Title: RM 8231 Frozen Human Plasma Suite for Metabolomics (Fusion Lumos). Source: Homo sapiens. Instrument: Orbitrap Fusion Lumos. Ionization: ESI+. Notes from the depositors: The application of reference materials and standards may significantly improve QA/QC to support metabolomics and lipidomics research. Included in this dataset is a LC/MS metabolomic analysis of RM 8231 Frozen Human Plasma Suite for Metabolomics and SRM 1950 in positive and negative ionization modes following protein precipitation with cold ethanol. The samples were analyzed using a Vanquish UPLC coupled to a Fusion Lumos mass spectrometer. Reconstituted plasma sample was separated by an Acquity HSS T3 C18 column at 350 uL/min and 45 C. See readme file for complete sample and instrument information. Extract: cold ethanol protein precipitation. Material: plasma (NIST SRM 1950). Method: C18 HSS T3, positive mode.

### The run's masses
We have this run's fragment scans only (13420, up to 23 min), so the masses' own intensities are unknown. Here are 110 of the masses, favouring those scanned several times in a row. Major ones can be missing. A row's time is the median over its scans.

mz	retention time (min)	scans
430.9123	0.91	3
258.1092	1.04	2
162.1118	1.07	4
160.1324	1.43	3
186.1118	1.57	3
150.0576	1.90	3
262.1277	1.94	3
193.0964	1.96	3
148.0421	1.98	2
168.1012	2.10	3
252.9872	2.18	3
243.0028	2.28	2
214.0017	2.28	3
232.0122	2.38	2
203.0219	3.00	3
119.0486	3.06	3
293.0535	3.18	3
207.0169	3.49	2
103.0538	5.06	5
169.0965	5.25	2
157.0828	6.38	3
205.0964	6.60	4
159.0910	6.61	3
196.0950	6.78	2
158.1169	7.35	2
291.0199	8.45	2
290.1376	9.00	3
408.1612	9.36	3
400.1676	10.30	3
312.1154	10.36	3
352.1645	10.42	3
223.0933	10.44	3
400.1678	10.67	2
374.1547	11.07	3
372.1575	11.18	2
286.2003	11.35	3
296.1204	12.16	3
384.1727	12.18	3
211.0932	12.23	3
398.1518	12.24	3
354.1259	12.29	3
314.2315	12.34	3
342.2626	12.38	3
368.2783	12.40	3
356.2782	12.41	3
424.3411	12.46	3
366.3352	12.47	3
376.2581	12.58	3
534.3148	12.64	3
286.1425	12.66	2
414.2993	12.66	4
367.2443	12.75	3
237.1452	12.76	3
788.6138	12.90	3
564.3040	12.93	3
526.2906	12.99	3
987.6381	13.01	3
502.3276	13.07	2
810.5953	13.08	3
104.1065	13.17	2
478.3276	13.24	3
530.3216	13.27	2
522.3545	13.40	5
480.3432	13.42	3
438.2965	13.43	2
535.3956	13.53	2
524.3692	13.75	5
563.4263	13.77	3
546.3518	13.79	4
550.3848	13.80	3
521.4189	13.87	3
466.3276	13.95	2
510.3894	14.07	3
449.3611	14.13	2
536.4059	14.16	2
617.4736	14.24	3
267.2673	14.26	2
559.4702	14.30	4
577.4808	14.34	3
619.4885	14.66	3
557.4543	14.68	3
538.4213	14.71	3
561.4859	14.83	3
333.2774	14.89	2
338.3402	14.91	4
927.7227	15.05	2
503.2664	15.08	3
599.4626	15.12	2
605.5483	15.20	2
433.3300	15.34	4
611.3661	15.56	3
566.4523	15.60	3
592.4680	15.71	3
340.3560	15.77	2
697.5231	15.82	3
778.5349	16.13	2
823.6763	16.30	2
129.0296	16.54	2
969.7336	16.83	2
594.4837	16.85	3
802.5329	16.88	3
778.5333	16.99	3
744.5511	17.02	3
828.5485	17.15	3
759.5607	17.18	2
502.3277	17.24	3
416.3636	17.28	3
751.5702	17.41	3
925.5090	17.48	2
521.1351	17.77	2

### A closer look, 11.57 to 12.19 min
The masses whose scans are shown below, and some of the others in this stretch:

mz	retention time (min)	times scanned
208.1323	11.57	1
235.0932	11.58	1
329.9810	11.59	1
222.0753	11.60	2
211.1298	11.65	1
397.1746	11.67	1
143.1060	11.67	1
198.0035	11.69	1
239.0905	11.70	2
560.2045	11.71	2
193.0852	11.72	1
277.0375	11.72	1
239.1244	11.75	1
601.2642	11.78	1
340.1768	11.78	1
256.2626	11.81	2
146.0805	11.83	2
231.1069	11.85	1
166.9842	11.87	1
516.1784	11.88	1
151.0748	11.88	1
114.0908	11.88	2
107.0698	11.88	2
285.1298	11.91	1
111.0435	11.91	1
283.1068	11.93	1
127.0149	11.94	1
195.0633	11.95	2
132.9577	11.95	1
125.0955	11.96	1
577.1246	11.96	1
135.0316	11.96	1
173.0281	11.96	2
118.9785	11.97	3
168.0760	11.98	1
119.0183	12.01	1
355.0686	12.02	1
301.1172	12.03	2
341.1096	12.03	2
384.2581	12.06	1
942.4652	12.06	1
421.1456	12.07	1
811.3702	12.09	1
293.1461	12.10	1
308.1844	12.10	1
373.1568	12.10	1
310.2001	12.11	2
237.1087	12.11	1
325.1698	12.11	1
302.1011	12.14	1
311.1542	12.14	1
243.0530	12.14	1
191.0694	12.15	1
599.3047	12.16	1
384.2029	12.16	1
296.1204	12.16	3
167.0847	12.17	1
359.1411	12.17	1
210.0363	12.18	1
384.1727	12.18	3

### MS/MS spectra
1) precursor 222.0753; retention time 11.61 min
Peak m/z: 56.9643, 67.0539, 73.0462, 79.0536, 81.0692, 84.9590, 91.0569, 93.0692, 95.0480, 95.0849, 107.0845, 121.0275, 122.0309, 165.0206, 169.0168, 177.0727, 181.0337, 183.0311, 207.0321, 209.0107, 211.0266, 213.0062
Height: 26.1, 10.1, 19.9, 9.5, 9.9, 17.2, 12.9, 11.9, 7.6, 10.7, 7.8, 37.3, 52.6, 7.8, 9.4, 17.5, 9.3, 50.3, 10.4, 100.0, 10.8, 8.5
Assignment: Composition C11H12NO4+; not identified further. A better scan would help confirm this. Some main peaks are unassigned, so the spectrum may be mixed.

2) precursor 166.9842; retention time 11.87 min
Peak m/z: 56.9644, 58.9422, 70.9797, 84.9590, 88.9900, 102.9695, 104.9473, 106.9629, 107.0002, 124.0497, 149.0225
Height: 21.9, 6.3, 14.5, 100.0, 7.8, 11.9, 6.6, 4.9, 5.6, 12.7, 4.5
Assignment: Likely inorganic or metal-containing ion.

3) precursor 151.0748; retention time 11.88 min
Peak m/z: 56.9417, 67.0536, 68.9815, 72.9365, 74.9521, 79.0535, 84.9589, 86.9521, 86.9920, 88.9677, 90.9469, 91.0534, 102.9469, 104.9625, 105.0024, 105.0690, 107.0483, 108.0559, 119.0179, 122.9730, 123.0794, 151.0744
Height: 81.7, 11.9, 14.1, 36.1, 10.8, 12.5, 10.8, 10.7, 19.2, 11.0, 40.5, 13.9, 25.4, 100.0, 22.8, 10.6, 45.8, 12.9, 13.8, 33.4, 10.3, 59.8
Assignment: Ion formula probably C9H11O2+. This ion alone may not settle the call. Some main peaks are unassigned, so the spectrum may be mixed.

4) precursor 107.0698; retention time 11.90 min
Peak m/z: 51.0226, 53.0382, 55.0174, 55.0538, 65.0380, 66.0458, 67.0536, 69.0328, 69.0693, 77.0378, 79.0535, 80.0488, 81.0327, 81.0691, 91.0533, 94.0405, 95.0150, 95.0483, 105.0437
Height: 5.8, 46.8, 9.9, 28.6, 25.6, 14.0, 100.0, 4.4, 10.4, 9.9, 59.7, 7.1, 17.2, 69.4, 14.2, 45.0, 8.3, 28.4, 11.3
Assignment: Ion formula probably C4H11O3+. Some main peaks are unassigned, so the spectrum may be mixed.

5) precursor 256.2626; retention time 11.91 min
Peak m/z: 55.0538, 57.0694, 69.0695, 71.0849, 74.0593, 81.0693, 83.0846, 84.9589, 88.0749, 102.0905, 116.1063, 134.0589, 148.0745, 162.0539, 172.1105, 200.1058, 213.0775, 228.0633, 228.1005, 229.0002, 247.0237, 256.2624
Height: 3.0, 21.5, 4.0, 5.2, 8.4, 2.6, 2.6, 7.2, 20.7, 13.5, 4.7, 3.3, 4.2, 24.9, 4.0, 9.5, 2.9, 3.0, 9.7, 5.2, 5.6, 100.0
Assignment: Composition C16H34NO+; not identified further. A better scan would help confirm this.
Annotated peaks:
  m/z 55.0538 C4H7+
  m/z 57.0694 C4H9+
  m/z 69.0695 C5H9+
  m/z 71.0849 C5H11+
  m/z 74.0593 C3H8NO+
  m/z 81.0693 C6H9+
  m/z 83.0846 C6H11+
  m/z 88.0749 C4H10NO+
  m/z 102.0905 C5H12NO+
  m/z 116.1063 C6H14NO+
  m/z 256.2624 precursor

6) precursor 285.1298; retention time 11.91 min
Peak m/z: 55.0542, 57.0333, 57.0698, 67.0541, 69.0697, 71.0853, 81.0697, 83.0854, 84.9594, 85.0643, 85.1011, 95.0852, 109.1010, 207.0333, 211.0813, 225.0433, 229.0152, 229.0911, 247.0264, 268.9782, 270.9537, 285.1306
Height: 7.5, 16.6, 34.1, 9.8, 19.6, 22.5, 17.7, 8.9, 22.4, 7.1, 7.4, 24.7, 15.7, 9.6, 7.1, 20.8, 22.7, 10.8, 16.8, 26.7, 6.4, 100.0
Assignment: Small ions: 109.1010 C8H13+, 95.0852 C7H11+, 85.1011 C6H13+, 85.0643 C5H9O+, 83.0854 C6H11+, 81.0697 C6H9+, 71.0853 C5H11+, 69.0697 C5H9+, 67.0541 C5H7+, 57.0698 C4H9+, 57.0333 C3H5O+, 55.0542 C4H7+. No confident formula. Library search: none.

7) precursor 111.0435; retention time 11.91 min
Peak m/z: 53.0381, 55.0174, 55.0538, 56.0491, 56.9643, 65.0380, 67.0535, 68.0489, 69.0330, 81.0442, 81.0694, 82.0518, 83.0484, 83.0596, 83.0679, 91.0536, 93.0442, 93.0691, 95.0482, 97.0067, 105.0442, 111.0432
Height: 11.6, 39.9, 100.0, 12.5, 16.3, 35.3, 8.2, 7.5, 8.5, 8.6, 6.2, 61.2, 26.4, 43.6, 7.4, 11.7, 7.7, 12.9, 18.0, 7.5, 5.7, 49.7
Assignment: Likely formula C6H6O2 ([M+H]+, ion C6H7O2+).
Candidates for C6H6O2 [M+H]+, with the chance of each:
  0.05 Hydroquinone, Oc1ccc(O)cc1
  0.04 Resorcinol, Oc1cccc(O)c1
  0.04 Catechol, Oc1ccccc1O
  0.87 not listed
Annotated peaks:
  m/z 53.0381 C4H5+ loss of C2H2O2
  m/z 55.0174 C3H3O+ loss of C3H4O
  m/z 55.0538 C4H7+ loss of C2O2
  m/z 65.0380 C5H5+ loss of CH2O2
  m/z 67.0535 C5H7+ loss of CO2
  m/z 69.0330 C4H5O+ loss of C2H2O
  m/z 83.0484 C5H7O+ loss of CO
  m/z 111.0432 precursor

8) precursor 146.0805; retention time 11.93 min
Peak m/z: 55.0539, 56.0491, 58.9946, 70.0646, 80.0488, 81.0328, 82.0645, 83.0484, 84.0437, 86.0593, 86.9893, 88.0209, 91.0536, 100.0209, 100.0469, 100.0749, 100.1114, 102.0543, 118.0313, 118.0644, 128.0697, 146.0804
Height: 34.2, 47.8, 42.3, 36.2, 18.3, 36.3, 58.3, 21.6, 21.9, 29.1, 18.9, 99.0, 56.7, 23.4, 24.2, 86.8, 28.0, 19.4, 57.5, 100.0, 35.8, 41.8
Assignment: Ion formula probably C6H12NO3+.
Annotated peaks:
  m/z 55.0539 C4H7+ loss of C2H5NO3
  m/z 56.0491 C3H6N+ loss of C3H6O3
  m/z 70.0646 C4H8N+ loss of C2H4O3
  m/z 80.0488 C5H6N+
  m/z 81.0328 C5H5O+
  m/z 82.0645 C5H8N+ loss of CH2O2 + H2O
  m/z 83.0484 C5H7O+ loss of CH5NO2
  m/z 84.0437 C4H6NO+ loss of C2H6O2
  m/z 86.0593 C4H8NO+ loss of C2H4O2
  m/z 100.0749 C5H10NO+ loss of CH2O2
  m/z 102.0543 C4H8NO2+ loss of C2H4O
  m/z 128.0697 C6H10NO2+ loss of H2O
  m/z 146.0804 precursor

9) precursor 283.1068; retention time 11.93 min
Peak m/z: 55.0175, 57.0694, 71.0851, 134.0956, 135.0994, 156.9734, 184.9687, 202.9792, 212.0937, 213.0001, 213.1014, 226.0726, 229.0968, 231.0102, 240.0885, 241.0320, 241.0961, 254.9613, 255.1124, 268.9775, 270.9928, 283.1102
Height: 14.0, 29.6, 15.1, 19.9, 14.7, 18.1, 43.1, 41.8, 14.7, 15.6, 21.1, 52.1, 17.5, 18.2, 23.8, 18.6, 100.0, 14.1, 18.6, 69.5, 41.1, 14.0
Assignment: Ion formula probably C16H15N2O3+.

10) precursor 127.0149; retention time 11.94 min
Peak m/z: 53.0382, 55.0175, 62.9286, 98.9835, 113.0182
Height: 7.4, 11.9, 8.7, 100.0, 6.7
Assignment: [M+H]+ of C2H7O4P, probably Ethyl dihydrogen phosphate, CCOP(=O)(O)O.
Candidates for C2H7O4P [M+H]+, with the chance of each:
  0.71 Ethyl dihydrogen phosphate, CCOP(=O)(O)O
  0.03 CCOO[PH](=O)O (in silico)
  0.26 not listed
Annotated peaks:
  m/z 98.9835 H4O4P+ loss of C2H4

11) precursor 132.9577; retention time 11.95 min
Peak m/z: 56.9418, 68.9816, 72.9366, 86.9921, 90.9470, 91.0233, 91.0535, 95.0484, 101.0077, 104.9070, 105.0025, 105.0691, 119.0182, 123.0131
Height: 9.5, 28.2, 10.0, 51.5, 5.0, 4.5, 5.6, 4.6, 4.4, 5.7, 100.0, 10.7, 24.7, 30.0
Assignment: No confident formula. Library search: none.

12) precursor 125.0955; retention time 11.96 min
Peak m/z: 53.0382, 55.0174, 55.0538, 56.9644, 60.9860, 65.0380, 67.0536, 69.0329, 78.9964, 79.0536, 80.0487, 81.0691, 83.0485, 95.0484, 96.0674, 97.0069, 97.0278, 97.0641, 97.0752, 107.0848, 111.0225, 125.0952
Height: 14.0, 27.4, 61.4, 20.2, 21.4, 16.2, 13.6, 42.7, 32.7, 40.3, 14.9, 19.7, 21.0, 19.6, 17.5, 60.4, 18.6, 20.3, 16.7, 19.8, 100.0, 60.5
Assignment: Likely formula C8H12O ([M+H]+, ion C8H13O+).

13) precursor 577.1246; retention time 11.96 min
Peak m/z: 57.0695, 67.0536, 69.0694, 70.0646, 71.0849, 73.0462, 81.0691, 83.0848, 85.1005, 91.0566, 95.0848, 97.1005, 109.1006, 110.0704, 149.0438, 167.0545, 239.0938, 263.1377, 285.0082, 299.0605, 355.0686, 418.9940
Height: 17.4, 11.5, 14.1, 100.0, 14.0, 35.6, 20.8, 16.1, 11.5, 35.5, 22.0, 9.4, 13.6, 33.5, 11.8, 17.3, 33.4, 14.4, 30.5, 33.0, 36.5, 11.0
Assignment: Small ions: 149.0438 C5H9O5+, 110.0704 C5H8N3+, 109.1006 C8H13+, 97.1005 C7H13+, 95.0848 C7H11+, 85.1005 C6H13+, 83.0848 C6H11+, 81.0691 C6H9+, 71.0849 C5H11+, 70.0646 C4H8N+, 69.0694 C5H9+, 67.0536 C5H7+, 57.0695 C4H9+. Often a marker: 110.0704 (histidine immonium), 70.0646 (proline immonium); isomers are possible. No confident formula. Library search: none.

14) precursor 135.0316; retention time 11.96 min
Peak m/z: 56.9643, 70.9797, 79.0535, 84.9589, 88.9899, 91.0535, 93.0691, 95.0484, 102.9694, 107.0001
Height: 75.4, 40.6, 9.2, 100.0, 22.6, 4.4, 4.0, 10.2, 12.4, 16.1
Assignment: Mass differences fit C2H4 to 107.0001, C2H6O to 88.9899. No confident formula. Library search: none.

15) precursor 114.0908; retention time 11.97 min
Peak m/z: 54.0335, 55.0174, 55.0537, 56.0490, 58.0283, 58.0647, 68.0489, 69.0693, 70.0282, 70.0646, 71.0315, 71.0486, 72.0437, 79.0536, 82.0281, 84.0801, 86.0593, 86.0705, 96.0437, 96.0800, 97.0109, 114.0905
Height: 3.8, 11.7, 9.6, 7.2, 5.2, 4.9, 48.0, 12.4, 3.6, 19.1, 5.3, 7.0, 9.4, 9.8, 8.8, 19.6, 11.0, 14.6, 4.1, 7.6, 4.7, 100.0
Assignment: Likely formula C6H11NO ([M+H]+, ion C6H12NO+).
Candidates for C6H11NO [M+H]+, with the chance of each:
  0.33 Caprolactam, OC1=NCCCCC1
  0.05 2-imino-4-methylpentanal, CC(C)CC(=N)C=O
  0.05 2-iminohexanal, CCCCC(=N)C=O
  0.57 not listed
Annotated peaks:
  m/z 54.0335 C3H4N+ loss of C3H8O
  m/z 55.0174 C3H3O+ loss of C3H9N
  m/z 55.0537 C4H7+ loss of C2H5NO
  m/z 56.0490 C3H6N+ loss of C3H6O
  m/z 58.0283 C2H4NO+ loss of C4H8
  m/z 58.0647 C3H8N+ loss of C3H4O
  m/z 68.0489 C4H6N+ loss of C2H6O
  m/z 69.0693 C5H9+ loss of CH3NO
  m/z 70.0282 C3H4NO+ loss of C3H8
  m/z 70.0646 C4H8N+ loss of C2H4O
  m/z 71.0486 C4H7O+ loss of C2H5N
  m/z 72.0437 C3H6NO+ loss of C3H6
  m/z 79.0536 C6H7+ loss of H2O + NH3
  m/z 84.0801 C5H10N+ loss of CH2O
  m/z 86.0593 C4H8NO+ loss of C2H4
  m/z 96.0800 C6H10N+ loss of H2O
  m/z 114.0905 precursor

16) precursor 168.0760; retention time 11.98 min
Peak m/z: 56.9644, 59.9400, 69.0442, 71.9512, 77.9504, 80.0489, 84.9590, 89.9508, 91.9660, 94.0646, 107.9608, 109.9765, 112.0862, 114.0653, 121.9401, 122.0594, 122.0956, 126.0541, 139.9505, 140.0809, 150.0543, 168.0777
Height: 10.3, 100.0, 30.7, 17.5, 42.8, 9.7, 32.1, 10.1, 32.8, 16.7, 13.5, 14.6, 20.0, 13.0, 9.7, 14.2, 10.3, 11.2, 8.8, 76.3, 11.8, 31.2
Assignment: Ion formula probably C7H10N3O2+. A better scan would help confirm this. Some main peaks are unassigned, so the spectrum may be mixed.

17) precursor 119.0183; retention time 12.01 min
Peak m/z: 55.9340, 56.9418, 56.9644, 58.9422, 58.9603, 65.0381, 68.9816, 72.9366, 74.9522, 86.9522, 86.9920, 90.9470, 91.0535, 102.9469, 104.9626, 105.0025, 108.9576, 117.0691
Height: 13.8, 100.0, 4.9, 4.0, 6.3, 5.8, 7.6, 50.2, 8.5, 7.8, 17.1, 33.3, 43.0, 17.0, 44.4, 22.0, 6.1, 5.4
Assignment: Likely inorganic or metal-containing ion.

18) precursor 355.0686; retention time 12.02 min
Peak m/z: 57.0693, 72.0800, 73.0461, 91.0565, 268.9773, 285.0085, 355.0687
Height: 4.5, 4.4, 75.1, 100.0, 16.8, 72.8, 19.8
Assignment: Likely siloxane background ion.

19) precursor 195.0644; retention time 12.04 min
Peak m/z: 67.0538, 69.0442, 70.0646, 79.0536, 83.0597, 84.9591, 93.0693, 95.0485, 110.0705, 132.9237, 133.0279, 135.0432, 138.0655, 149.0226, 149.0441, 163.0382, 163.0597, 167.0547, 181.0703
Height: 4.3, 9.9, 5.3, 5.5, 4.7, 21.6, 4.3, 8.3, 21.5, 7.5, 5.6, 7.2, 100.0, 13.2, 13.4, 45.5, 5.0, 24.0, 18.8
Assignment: Likely formula C10H10O4 ([M+H]+, ion C10H11O4+). Some main peaks are unassigned, so the spectrum may be mixed.

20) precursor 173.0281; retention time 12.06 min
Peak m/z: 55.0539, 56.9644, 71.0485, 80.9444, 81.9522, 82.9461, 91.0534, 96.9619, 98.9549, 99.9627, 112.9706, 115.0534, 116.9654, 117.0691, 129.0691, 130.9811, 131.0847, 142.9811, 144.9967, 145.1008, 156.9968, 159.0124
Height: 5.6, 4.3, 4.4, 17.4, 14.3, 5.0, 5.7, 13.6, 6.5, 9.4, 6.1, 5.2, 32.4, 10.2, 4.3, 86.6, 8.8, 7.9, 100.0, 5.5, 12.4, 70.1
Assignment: Likely inorganic or metal-containing ion. A better scan would help confirm this.

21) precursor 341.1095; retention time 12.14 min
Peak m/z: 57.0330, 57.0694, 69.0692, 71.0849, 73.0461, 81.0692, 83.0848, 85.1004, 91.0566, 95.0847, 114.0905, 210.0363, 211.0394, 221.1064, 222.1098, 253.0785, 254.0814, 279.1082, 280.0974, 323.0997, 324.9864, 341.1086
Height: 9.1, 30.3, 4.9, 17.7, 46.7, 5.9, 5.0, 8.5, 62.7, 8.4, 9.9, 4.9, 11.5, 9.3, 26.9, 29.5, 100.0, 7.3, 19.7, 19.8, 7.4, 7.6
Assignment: Composition C16H18N2NaO5+; not identified further. This ion alone may not settle the call.

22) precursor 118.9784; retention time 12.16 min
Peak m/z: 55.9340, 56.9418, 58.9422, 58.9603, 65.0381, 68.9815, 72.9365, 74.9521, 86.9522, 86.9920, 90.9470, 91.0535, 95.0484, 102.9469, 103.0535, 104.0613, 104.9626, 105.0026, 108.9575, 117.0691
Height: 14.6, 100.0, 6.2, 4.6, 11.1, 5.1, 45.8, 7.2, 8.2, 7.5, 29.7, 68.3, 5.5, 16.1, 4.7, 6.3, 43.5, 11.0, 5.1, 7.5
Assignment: Likely iron adduct ion: FeC2H7O2+.

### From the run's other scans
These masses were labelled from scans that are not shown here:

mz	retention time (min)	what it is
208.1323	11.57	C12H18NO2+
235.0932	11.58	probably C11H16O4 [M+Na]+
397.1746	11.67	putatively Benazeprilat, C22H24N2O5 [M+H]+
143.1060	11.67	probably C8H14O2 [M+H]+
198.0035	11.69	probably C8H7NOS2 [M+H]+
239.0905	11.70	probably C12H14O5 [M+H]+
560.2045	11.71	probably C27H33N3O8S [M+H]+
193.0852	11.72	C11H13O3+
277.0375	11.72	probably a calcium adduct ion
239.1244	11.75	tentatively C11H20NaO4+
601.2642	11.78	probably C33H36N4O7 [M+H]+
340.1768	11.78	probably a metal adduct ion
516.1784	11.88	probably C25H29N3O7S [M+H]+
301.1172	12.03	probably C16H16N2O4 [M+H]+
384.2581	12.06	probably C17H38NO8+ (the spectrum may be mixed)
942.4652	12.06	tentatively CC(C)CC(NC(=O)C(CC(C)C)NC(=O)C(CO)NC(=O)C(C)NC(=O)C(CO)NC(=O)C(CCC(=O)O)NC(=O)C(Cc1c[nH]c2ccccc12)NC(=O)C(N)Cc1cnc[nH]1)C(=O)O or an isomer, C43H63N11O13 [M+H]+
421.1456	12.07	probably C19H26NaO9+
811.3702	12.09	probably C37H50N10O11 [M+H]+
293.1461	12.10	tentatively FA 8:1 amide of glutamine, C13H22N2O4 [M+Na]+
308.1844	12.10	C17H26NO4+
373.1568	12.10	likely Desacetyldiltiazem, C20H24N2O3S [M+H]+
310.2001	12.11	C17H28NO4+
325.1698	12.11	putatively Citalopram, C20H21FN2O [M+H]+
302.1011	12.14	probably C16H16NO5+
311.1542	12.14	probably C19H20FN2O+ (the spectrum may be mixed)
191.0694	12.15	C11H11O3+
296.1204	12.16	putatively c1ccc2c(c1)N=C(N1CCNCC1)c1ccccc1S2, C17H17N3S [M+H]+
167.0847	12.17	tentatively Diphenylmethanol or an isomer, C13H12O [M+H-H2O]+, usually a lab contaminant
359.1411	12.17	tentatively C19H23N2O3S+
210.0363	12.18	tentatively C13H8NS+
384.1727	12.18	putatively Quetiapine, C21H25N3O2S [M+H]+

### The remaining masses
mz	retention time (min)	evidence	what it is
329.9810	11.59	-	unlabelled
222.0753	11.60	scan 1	probably C11H12NO4+ (the spectrum may be mixed)
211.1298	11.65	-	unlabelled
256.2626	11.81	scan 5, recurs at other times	probably C16H34NO+ (perhaps background, or a peak's tail)
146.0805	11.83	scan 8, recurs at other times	tentatively C6H12NO3+ (perhaps background, or a peak's tail)
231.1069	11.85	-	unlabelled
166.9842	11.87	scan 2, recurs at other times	probably an inorganic or metal-containing ion (perhaps background, or a peak's tail)
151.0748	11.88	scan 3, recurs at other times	tentatively C9H11O2+ (the spectrum may be mixed) (perhaps background, or a peak's tail)
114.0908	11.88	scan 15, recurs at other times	probably C6H11NO [M+H]+ (perhaps background, or a peak's tail)
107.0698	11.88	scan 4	tentatively C4H11O3+ (the spectrum may be mixed)
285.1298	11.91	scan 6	unlabelled
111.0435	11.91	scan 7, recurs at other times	probably C6H6O2 [M+H]+ (perhaps background, or a peak's tail)
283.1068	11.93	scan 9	tentatively C16H15N2O3+
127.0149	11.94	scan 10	likely Ethyl dihydrogen phosphate, C2H7O4P [M+H]+
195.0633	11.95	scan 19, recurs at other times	probably C10H10O4 [M+H]+ (the spectrum may be mixed) (perhaps background, or a peak's tail)
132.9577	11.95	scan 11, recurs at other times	unlabelled (perhaps background, or a peak's tail)
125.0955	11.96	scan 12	probably C8H12O [M+H]+
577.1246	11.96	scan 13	unlabelled
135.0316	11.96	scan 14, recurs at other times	unlabelled (perhaps background, or a peak's tail)
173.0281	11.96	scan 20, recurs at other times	probably an inorganic or metal-containing ion (perhaps background, or a peak's tail)
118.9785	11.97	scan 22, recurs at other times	probably an iron adduct ion (perhaps background, or a peak's tail)
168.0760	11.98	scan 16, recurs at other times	tentatively C7H10N3O2+ (the spectrum may be mixed) (perhaps background, or a peak's tail)
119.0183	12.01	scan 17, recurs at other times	probably an inorganic or metal-containing ion (perhaps background, or a peak's tail)
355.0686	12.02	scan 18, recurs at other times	probably a siloxane background ion (perhaps background, or a peak's tail)
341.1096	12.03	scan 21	probably C16H18N2NaO5+
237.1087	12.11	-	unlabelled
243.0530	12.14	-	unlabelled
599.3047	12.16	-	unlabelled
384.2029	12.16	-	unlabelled